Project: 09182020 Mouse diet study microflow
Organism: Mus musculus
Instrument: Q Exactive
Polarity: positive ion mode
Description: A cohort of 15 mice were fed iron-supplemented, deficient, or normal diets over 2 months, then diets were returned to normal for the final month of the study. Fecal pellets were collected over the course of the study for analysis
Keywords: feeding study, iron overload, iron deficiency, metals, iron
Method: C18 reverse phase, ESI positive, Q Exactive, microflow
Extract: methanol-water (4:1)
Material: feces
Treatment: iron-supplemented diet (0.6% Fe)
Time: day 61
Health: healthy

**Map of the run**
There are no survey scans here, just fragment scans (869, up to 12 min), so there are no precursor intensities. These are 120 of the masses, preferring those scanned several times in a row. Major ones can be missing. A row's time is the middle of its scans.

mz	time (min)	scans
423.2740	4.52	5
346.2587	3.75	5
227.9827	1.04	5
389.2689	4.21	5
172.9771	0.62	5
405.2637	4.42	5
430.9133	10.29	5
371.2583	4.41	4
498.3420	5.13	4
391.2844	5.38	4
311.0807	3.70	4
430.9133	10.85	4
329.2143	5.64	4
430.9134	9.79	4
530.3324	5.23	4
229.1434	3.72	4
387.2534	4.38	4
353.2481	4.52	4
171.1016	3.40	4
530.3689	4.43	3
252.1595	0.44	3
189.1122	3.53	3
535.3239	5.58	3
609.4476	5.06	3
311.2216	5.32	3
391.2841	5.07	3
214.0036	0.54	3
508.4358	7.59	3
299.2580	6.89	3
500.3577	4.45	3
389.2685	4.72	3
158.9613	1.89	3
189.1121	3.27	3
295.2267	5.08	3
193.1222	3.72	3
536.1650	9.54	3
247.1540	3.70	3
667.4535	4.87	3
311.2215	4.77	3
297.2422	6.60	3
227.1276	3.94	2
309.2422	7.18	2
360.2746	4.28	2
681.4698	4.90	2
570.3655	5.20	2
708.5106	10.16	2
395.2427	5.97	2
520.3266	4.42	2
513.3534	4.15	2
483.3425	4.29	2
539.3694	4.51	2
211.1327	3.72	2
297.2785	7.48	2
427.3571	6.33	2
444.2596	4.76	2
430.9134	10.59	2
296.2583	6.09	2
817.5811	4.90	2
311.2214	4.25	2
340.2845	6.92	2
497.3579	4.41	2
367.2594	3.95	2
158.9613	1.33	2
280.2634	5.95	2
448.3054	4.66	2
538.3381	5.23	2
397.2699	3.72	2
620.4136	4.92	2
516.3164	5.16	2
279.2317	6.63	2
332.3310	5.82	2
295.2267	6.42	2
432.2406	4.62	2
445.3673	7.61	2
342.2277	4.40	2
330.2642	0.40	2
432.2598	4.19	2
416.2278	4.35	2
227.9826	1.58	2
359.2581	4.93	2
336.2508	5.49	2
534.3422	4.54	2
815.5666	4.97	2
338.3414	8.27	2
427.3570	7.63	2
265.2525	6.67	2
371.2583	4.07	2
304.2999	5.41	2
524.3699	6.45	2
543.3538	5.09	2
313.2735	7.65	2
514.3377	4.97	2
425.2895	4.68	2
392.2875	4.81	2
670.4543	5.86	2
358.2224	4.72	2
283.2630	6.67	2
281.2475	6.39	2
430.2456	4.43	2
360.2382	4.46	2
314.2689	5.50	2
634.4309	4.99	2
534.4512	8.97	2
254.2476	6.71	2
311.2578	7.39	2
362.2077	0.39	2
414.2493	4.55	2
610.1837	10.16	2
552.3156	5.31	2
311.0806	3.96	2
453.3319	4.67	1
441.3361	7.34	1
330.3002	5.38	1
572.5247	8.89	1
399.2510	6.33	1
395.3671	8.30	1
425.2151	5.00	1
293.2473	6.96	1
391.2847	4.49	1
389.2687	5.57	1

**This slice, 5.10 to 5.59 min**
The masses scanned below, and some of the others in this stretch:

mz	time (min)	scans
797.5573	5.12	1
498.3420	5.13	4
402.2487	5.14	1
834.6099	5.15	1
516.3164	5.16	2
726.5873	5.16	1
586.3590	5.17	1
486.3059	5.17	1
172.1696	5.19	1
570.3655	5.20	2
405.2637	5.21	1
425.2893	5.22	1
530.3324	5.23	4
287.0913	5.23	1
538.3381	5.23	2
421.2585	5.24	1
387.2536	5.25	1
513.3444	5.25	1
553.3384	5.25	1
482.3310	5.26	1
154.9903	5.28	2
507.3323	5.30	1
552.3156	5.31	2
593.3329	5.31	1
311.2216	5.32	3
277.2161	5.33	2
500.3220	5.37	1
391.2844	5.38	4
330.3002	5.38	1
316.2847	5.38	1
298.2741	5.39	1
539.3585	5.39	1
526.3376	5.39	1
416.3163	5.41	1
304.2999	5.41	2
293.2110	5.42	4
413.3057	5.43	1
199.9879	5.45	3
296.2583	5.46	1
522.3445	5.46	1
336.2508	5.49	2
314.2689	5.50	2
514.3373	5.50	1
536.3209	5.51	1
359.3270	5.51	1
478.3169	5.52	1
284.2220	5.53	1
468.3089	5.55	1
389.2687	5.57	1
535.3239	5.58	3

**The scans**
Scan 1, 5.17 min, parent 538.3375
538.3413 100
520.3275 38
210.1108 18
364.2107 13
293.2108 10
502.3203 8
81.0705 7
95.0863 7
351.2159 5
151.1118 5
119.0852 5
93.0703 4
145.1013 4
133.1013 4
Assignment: Ion formula probably C29H48NO8+. This scan alone may not settle the call.
Fragment ions: m/z 81.0705 C6H9+ | m/z 93.0703 C7H9+ | m/z 95.0863 C7H11+ | m/z 119.0852 C9H11+ | m/z 145.1013 C11H13+ | m/z 151.1118 C10H15O+ | m/z 520.3275 C29H46NO7+ (loss of H2O) | m/z 538.3413 precursor
Candidates for C29H47NO8 [M+H]+, with the chance of each: 11% Sabadine, CC(=O)OC1CCC2(C)C(CCC3C2CC2(O)C4CN5CC(C)CCC5C(C)(O)C4(O)C(O)CC32O)C1O | 89% something else

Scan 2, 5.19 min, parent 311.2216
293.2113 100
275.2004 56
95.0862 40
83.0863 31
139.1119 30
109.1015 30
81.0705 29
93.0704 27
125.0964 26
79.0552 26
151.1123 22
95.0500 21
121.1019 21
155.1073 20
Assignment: The ion is C18H31O4+. Class: Fatty Acyls.
Fragment ions: m/z 79.0552 C6H7+ | m/z 81.0705 C6H9+ | m/z 83.0863 C6H11+ | m/z 93.0704 C7H9+ | m/z 95.0500 C6H7O+ | m/z 95.0862 C7H11+ | m/z 109.1015 C8H13+ | m/z 125.0964 C8H13O+ | m/z 139.1119 C9H15O+ | m/z 151.1123 C10H15O+ | m/z 155.1073 C9H15O2+ | m/z 275.2004 C18H27O2+ (loss of 2 H2O) | m/z 293.2113 C18H29O3+ (loss of H2O)

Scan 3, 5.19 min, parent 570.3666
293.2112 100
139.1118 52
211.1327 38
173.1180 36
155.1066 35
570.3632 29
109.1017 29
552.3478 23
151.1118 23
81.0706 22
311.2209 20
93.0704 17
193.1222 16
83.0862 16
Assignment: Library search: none. Formula: undetermined. Fragments with one fitting formula: 173.1180 C9H17O3+, 155.1066 C9H15O2+, 151.1118 C10H15O+, 139.1118 C9H15O+, 109.1017 C8H13+, 93.0704 C7H9+, 83.0862 C6H11+, 81.0706 C6H9+.

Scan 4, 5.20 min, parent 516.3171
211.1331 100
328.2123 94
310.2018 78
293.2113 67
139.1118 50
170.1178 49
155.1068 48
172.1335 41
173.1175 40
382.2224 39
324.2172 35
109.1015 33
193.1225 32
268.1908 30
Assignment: Ion formula probably C26H46NO9+.
Fragment ions: m/z 109.1015 C8H13+ | m/z 139.1118 C9H15O+ | m/z 155.1068 C9H15O2+ | m/z 170.1178 C9H16NO2+ | m/z 172.1335 C9H18NO2+ | m/z 173.1175 C9H17O3+ | m/z 193.1225 C12H17O2+ | m/z 211.1331 C12H19O3+ | m/z 268.1908 C15H26NO3+ | m/z 293.2113 C18H29O3+ | m/z 310.2018 C17H28NO4+ | m/z 324.2172 C18H30NO4+ | m/z 328.2123 C17H30NO5+ | m/z 382.2224 C20H32NO6+
Candidates for C26H42O9 [M+NH4]+, with the chance of each: 17% Pseudomonic acid D, CC(=CC(=O)OCCCCC=CCCC(=O)O)CC1OCC(CC2OC2C(C)C(C)O)C(O)C1O | 83% something else

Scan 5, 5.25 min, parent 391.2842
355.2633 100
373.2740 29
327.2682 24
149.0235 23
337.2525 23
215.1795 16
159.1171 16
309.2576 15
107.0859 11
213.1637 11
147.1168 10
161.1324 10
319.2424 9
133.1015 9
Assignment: The ion is C24H39O4+. Class: Steroids and steroid derivatives.
Fragment ions: m/z 107.0859 C8H11+ | m/z 149.0235 C8H5O3+ | m/z 159.1171 C12H15+ | m/z 161.1324 C12H17+ | m/z 213.1637 C16H21+ | m/z 215.1795 C16H23+ | m/z 309.2576 C23H33+ | m/z 319.2424 C24H31+ | m/z 327.2682 C23H35O+ (loss of CH2O2 + H2O) | m/z 337.2525 C24H33O+ (loss of 3 H2O) | m/z 355.2633 C24H35O2+ (loss of 2 H2O) | m/z 373.2740 C24H37O3+ (loss of H2O)
Candidates, with the chance of each: 8% 3alpha,12beta-Dihydroxy-5beta-chol-9(11)-en-24-oic Acid, CC(CCC(=O)O)C1CCC2C3CCC4CC(O)CCC4(C)C3=CC(O)C12C as [M+H]+ | 7% 3alpha,7beta-Dihydroxy-5beta-chol-22-en-24-oic Acid, CC(C=CC(=O)O)C1CCC2C3C(O)CC4CC(O)CCC4(C)C3CCC12C as [M+H]+ | 4% 3beta-Hydroxy-11-oxo-5beta-cholan-24-oic Acid, CC(CCC(=O)O)C1CCC2C3CCC4CC(O)CCC4(C)C3C(=O)CC12C as [M+H]+ | 4% 3alpha,11beta,12beta-Trihydroxy-5beta-cholan-24-oic Acid, CC(CCC(=O)O)C1CCC2C3CCC4CC(O)CCC4(C)C3C(O)C(O)C12C as [M+H-H2O]+ | 3% Bitocholate, CC(CC(O)C(=O)O)C1CCC2C3CCC4CC(O)CCC4(C)C3CC(O)C12C as [M+H-H2O]+ | 74% something else

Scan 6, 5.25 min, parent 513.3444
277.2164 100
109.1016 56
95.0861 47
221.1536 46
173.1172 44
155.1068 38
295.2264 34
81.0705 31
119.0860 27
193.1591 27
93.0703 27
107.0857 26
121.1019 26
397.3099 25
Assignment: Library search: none. Formula: undetermined. Fragments with one fitting formula: 173.1172 C9H17O3+, 155.1068 C9H15O2+, 119.0860 C9H11+, 109.1016 C8H13+, 107.0857 C8H11+, 95.0861 C7H11+, 93.0703 C7H9+, 81.0705 C6H9+.

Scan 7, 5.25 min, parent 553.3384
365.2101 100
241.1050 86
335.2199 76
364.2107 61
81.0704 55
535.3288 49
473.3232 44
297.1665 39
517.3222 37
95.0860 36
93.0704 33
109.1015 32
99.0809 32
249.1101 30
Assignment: Ion formula probably C30H49O9+. This scan alone may not settle the call.
Fragment ions: m/z 81.0704 C6H9+ | m/z 93.0704 C7H9+ | m/z 95.0860 C7H11+ | m/z 99.0809 C6H11O+ | m/z 109.1015 C8H13+ | m/z 535.3288 C30H47O8+ (loss of H2O)

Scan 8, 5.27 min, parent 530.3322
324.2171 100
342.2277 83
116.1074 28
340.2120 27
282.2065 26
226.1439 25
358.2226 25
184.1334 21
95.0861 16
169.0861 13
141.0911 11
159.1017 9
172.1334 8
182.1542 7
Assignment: Ion formula probably C27H48NO9+.
Fragment ions: m/z 95.0861 C7H11+ | m/z 116.1074 C6H14NO+ | m/z 141.0911 C8H13O2+ | m/z 159.1017 C8H15O3+ | m/z 169.0861 C9H13O3+ | m/z 172.1334 C9H18NO2+ | m/z 182.1542 C11H20NO+ | m/z 184.1334 C10H18NO2+ | m/z 226.1439 C12H20NO3+ | m/z 282.2065 C16H28NO3+ | m/z 324.2171 C18H30NO4+ | m/z 340.2120 C18H30NO5+ | m/z 342.2277 C18H32NO5+ | m/z 358.2226 C18H32NO6+

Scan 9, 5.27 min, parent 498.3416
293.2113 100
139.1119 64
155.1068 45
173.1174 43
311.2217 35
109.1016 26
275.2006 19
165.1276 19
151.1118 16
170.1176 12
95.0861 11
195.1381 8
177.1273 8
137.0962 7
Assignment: Ion formula probably C27H48NO7+.
Fragment ions: m/z 95.0861 C7H11+ | m/z 109.1016 C8H13+ | m/z 137.0962 C9H13O+ | m/z 139.1119 C9H15O+ | m/z 151.1118 C10H15O+ | m/z 155.1068 C9H15O2+ | m/z 165.1276 C11H17O+ | m/z 170.1176 C9H16NO2+ | m/z 173.1174 C9H17O3+ | m/z 177.1273 C12H17O+ | m/z 195.1381 C12H19O2+ | m/z 275.2006 C18H27O2+ | m/z 293.2113 C18H29O3+ | m/z 311.2217 C18H31O4+

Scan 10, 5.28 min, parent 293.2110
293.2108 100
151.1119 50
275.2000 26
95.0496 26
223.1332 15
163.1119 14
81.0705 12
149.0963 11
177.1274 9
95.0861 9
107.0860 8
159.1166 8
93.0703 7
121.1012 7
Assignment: The ion is C18H29O3+.
Fragment ions: m/z 81.0705 C6H9+ | m/z 93.0703 C7H9+ | m/z 95.0496 C6H7O+ | m/z 95.0861 C7H11+ | m/z 107.0860 C8H11+ | m/z 149.0963 C10H13O+ | m/z 151.1119 C10H15O+ | m/z 159.1166 C12H15+ | m/z 163.1119 C11H15O+ | m/z 177.1274 C12H17O+ | m/z 223.1332 C13H19O3+ (loss of C5H10) | m/z 293.2108 precursor

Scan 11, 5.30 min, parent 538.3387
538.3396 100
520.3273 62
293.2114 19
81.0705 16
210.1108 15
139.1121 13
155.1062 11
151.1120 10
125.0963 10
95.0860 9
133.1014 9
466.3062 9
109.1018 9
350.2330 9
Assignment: Ion formula probably C29H48NO8+. This scan alone may not settle the call.
Fragment ions: m/z 81.0705 C6H9+ | m/z 95.0860 C7H11+ | m/z 109.1018 C8H13+ | m/z 125.0963 C8H13O+ | m/z 139.1121 C9H15O+ | m/z 151.1120 C10H15O+ | m/z 155.1062 C9H15O2+ | m/z 293.2114 C18H29O3+ | m/z 350.2330 C20H32NO4+ | m/z 520.3273 C29H46NO7+ (loss of H2O) | m/z 538.3396 precursor
Candidates for C29H47NO8 [M+H]+, with the chance of each: 11% Sabadine, CC(=O)OC1CCC2(C)C(CCC3C2CC2(O)C4CN5CC(C)CCC5C(C)(O)C4(O)C(O)CC32O)C1O | 89% something else

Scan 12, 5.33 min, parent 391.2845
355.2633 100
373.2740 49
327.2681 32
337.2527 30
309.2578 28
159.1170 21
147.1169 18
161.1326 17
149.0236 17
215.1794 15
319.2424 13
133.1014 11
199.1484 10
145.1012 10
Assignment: [M+H]+ of C24H38O4; a weak lead is 12-Ketolithocholic acid, CC(CCC(=O)O)C1CCC2C3CCC4CC(O)CCC4(C)C3CC(=O)C12C or something close to it. Class: Steroids and steroid derivatives.
Fragment ions: m/z 145.1012 C11H13+ | m/z 149.0236 C8H5O3+ | m/z 159.1170 C12H15+ | m/z 161.1326 C12H17+ | m/z 199.1484 C15H19+ | m/z 215.1794 C16H23+ | m/z 309.2578 C23H33+ | m/z 319.2424 C24H31+ | m/z 327.2681 C23H35O+ (loss of CH2O2 + H2O) | m/z 337.2527 C24H33O+ (loss of 3 H2O) | m/z 355.2633 C24H35O2+ (loss of 2 H2O) | m/z 373.2740 C24H37O3+ (loss of H2O)

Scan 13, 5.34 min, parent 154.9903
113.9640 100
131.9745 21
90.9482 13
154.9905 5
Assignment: Likely inorganic or metal-containing ion.

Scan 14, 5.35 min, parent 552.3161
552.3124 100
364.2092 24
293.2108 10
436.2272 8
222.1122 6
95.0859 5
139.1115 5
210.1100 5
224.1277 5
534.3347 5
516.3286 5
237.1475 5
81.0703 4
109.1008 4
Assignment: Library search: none. Formula: undetermined. Fragments with one fitting formula: 95.0859 C7H11+, 81.0703 C6H9+.

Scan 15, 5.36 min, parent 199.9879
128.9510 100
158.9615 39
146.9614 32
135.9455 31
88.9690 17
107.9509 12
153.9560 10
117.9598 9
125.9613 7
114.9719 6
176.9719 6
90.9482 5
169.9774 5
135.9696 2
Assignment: Likely inorganic or metal-containing ion.

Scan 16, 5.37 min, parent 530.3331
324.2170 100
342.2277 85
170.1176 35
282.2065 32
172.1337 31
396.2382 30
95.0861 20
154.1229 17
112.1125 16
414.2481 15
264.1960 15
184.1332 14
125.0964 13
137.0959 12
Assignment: Ion formula probably C27H48NO9+.
Fragment ions: m/z 95.0861 C7H11+ | m/z 112.1125 C7H14N+ | m/z 125.0964 C8H13O+ | m/z 137.0959 C9H13O+ | m/z 154.1229 C9H16NO+ | m/z 170.1176 C9H16NO2+ | m/z 172.1337 C9H18NO2+ | m/z 184.1332 C10H18NO2+ | m/z 264.1960 C16H26NO2+ | m/z 282.2065 C16H28NO3+ | m/z 324.2170 C18H30NO4+ | m/z 342.2277 C18H32NO5+ | m/z 396.2382 C21H34NO6+

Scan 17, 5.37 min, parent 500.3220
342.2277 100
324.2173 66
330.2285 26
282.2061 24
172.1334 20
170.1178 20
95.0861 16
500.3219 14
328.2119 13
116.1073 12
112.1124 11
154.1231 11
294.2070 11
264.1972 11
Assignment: C26H46NO8+ fits the precursor's mass; [M+H]+ of C26H45NO8. Structure not assigned.
Fragment ions: m/z 95.0861 C7H11+ | m/z 112.1124 C7H14N+ | m/z 116.1073 C6H14NO+ | m/z 154.1231 C9H16NO+ | m/z 170.1178 C9H16NO2+ | m/z 172.1334 C9H18NO2+ | m/z 264.1972 C16H26NO2+ | m/z 294.2070 C17H28NO3+ | m/z 324.2173 C18H30NO4+ | m/z 328.2119 C17H30NO5+ | m/z 330.2285 C17H32NO5+ | m/z 342.2277 C18H32NO5+ | m/z 500.3219 precursor

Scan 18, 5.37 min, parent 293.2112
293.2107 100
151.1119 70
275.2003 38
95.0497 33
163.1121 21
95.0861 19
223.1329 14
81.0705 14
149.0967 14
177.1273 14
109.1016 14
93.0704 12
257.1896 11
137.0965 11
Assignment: The ion is C18H29O3+.
Fragment ions: m/z 81.0705 C6H9+ | m/z 93.0704 C7H9+ | m/z 95.0497 C6H7O+ | m/z 95.0861 C7H11+ | m/z 109.1016 C8H13+ | m/z 137.0965 C9H13O+ | m/z 149.0967 C10H13O+ | m/z 151.1119 C10H15O+ | m/z 163.1121 C11H15O+ | m/z 177.1273 C12H17O+ | m/z 223.1329 C13H19O3+ (loss of C5H10) | m/z 275.2003 C18H27O2+ (loss of H2O) | m/z 293.2107 precursor

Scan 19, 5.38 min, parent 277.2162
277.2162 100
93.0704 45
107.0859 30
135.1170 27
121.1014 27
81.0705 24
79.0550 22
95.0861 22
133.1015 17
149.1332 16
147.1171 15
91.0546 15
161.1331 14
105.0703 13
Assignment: The ion is C18H29O2+.
Fragment ions: m/z 79.0550 C6H7+ | m/z 81.0705 C6H9+ | m/z 91.0546 C7H7+ | m/z 93.0704 C7H9+ | m/z 95.0861 C7H11+ | m/z 105.0703 C8H9+ | m/z 107.0859 C8H11+ | m/z 149.1332 C11H17+ | m/z 161.1331 C12H17+ | m/z 277.2162 precursor

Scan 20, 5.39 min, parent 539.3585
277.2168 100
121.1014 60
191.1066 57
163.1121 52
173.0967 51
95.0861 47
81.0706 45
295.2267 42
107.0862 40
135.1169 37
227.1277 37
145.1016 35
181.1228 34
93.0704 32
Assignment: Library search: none. Candidate ion formulas, none certain: C30H51O8+ 0.46. Fragments with one fitting formula: 163.1121 C11H15O+, 145.1016 C11H13+, 107.0862 C8H11+, 95.0861 C7H11+, 93.0704 C7H9+, 81.0706 C6H9+.

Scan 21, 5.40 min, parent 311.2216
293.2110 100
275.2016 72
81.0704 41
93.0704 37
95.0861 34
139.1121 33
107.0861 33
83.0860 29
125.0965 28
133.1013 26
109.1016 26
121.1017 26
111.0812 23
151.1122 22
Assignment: The ion is C18H31O4+.
Fragment ions: m/z 81.0704 C6H9+ | m/z 83.0860 C6H11+ | m/z 93.0704 C7H9+ | m/z 95.0861 C7H11+ | m/z 107.0861 C8H11+ | m/z 109.1016 C8H13+ | m/z 111.0812 C7H11O+ | m/z 125.0965 C8H13O+ | m/z 139.1121 C9H15O+ | m/z 151.1122 C10H15O+ | m/z 275.2016 C18H27O2+ (loss of 2 H2O) | m/z 293.2110 C18H29O3+ (loss of H2O)

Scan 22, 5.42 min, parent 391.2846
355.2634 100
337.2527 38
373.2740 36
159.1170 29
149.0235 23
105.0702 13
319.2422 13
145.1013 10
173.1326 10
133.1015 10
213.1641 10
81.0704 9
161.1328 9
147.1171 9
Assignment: The ion is C24H39O4+. Class: Steroids and steroid derivatives.
Fragment ions: m/z 81.0704 C6H9+ | m/z 105.0702 C8H9+ | m/z 145.1013 C11H13+ | m/z 149.0235 C8H5O3+ | m/z 159.1170 C12H15+ | m/z 161.1328 C12H17+ | m/z 173.1326 C13H17+ | m/z 213.1641 C16H21+ | m/z 319.2422 C24H31+ | m/z 337.2527 C24H33O+ (loss of 3 H2O) | m/z 355.2634 C24H35O2+ (loss of 2 H2O) | m/z 373.2740 C24H37O3+ (loss of H2O)

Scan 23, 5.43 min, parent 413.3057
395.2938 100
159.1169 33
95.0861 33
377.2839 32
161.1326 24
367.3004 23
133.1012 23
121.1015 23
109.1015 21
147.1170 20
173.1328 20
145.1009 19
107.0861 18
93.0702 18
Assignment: The ion is C27H41O3+. Class: Steroids and steroid derivatives.
Fragment ions: m/z 93.0702 C7H9+ | m/z 95.0861 C7H11+ | m/z 107.0861 C8H11+ | m/z 109.1015 C8H13+ | m/z 145.1009 C11H13+ | m/z 159.1169 C12H15+ | m/z 161.1326 C12H17+ | m/z 173.1328 C13H17+ | m/z 367.3004 C26H39O+ (loss of CH2O2) | m/z 377.2839 C27H37O+ (loss of 2 H2O)

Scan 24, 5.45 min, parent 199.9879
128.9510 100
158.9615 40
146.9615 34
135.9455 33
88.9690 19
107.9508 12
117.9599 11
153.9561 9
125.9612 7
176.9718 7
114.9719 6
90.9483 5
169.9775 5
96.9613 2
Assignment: Likely inorganic or metal-containing ion.

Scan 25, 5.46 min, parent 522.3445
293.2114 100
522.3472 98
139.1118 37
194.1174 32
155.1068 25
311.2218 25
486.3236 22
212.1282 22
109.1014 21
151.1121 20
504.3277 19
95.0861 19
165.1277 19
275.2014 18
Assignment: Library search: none. Formula: undetermined. Fragments with one fitting formula: 165.1277 C11H17O+, 155.1068 C9H15O2+, 151.1121 C10H15O+, 139.1118 C9H15O+, 109.1014 C8H13+, 95.0861 C7H11+.

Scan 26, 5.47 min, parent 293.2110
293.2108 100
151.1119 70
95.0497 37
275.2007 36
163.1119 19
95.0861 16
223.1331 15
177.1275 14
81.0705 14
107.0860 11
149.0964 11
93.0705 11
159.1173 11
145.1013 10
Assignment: The ion is C18H29O3+.
Fragment ions: m/z 81.0705 C6H9+ | m/z 93.0705 C7H9+ | m/z 95.0497 C6H7O+ | m/z 95.0861 C7H11+ | m/z 107.0860 C8H11+ | m/z 145.1013 C11H13+ | m/z 149.0964 C10H13O+ | m/z 151.1119 C10H15O+ | m/z 159.1173 C12H15+ | m/z 163.1119 C11H15O+ | m/z 177.1275 C12H17O+ | m/z 223.1331 C13H19O3+ (loss of C5H10) | m/z 275.2007 C18H27O2+ (loss of H2O) | m/z 293.2108 precursor

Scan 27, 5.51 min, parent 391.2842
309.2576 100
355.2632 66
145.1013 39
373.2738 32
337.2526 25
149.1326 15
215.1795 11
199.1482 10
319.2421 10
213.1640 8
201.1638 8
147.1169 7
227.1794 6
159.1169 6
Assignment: [M+H]+ of 12-Ketolithocholic acid (C24H38O4); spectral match. CC(CCC(=O)O)C1CCC2C3CCC4CC(O)CCC4(C)C3CC(=O)C12C. Class: Steroids and steroid derivatives.
Fragment ions: m/z 145.1013 C11H13+ | m/z 149.1326 C11H17+ | m/z 159.1169 C12H15+ | m/z 199.1482 C15H19+ | m/z 201.1638 C15H21+ | m/z 213.1640 C16H21+ | m/z 215.1795 C16H23+ | m/z 227.1794 C17H23+ | m/z 309.2576 C23H33+ | m/z 319.2421 C24H31+ | m/z 337.2526 C24H33O+ (loss of 3 H2O) | m/z 355.2632 C24H35O2+ (loss of 2 H2O) | m/z 373.2738 C24H37O3+ (loss of H2O)

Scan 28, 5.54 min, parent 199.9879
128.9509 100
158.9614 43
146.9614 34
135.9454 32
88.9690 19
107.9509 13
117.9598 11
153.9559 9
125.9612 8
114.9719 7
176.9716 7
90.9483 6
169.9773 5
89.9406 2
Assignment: Likely inorganic or metal-containing ion.

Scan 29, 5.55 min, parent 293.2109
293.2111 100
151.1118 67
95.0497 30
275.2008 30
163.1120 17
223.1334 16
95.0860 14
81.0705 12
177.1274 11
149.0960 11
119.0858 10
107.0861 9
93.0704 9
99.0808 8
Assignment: The ion is C18H29O3+.
Fragment ions: m/z 81.0705 C6H9+ | m/z 93.0704 C7H9+ | m/z 95.0497 C6H7O+ | m/z 95.0860 C7H11+ | m/z 99.0808 C6H11O+ | m/z 107.0861 C8H11+ | m/z 119.0858 C9H11+ | m/z 149.0960 C10H13O+ | m/z 151.1118 C10H15O+ | m/z 163.1120 C11H15O+ | m/z 177.1274 C12H17O+ | m/z 223.1334 C13H19O3+ (loss of C5H10) | m/z 275.2008 C18H27O2+ (loss of H2O) | m/z 293.2111 precursor

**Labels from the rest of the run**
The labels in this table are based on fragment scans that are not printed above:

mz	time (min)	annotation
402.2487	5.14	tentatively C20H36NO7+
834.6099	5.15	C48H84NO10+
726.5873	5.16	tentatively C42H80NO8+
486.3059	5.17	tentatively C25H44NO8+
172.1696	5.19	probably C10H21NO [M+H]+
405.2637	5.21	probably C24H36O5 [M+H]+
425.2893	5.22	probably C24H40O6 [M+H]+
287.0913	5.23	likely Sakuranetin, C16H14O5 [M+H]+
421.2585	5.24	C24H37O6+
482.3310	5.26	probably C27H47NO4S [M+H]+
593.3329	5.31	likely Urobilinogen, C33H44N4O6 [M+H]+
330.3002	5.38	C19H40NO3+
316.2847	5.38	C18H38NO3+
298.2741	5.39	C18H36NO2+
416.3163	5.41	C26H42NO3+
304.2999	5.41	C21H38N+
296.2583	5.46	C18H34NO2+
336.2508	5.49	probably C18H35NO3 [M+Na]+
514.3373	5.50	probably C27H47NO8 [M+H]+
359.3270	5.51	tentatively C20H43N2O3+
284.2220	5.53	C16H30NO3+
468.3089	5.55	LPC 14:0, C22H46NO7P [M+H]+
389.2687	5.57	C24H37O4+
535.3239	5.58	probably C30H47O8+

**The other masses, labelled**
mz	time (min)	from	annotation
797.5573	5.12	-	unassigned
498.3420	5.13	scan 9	tentatively C27H48NO7+
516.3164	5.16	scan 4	tentatively C26H46NO9+
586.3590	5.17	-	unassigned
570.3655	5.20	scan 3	unassigned
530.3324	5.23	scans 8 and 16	tentatively C27H48NO9+
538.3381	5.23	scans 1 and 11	tentatively C29H48NO8+
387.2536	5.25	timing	probably [M+H-H2O]+ of the molecule that gives 405.2637 (C24H36O5)
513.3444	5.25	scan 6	unassigned
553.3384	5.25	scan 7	tentatively C30H49O9+
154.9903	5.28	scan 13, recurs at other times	probably an inorganic or metal-containing ion (perhaps background, or a peak's tail)
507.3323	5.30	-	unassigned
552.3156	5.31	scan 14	unassigned
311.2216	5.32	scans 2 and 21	C18H31O4+
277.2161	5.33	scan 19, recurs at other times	C18H29O2+ (perhaps background, or a peak's tail)
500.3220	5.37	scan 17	probably C26H45NO8 [M+H]+
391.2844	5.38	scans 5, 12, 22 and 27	putatively 12-Ketolithocholic acid, C24H38O4 [M+H]+
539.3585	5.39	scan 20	unassigned
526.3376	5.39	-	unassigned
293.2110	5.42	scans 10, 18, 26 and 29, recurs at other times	C18H29O3+ (perhaps background, or a peak's tail)
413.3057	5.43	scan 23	C27H41O3+
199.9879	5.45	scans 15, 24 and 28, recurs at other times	probably an inorganic or metal-containing ion (perhaps background, or a peak's tail)
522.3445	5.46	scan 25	unassigned
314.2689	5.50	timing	probably [M+H]+ of the molecule that gives 336.2508 (C18H35NO3)
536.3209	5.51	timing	probably [M+Na]+ of the molecule that gives 514.3373 (C27H47NO8)
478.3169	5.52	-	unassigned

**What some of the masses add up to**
- At 5.21 min, 2 masses probably come from one molecule, C24H36O5: 405.2637 [M+H]+ and 387.2536 [M+H-H2O]+.
- At 5.49 min, 2 masses probably come from one molecule, C18H35NO3: 336.2508 [M+Na]+ and 314.2689 [M+H]+.
- At 5.50 min, 2 masses probably come from one molecule, C27H47NO8: 514.3373 [M+H]+ and 536.3209 [M+Na]+.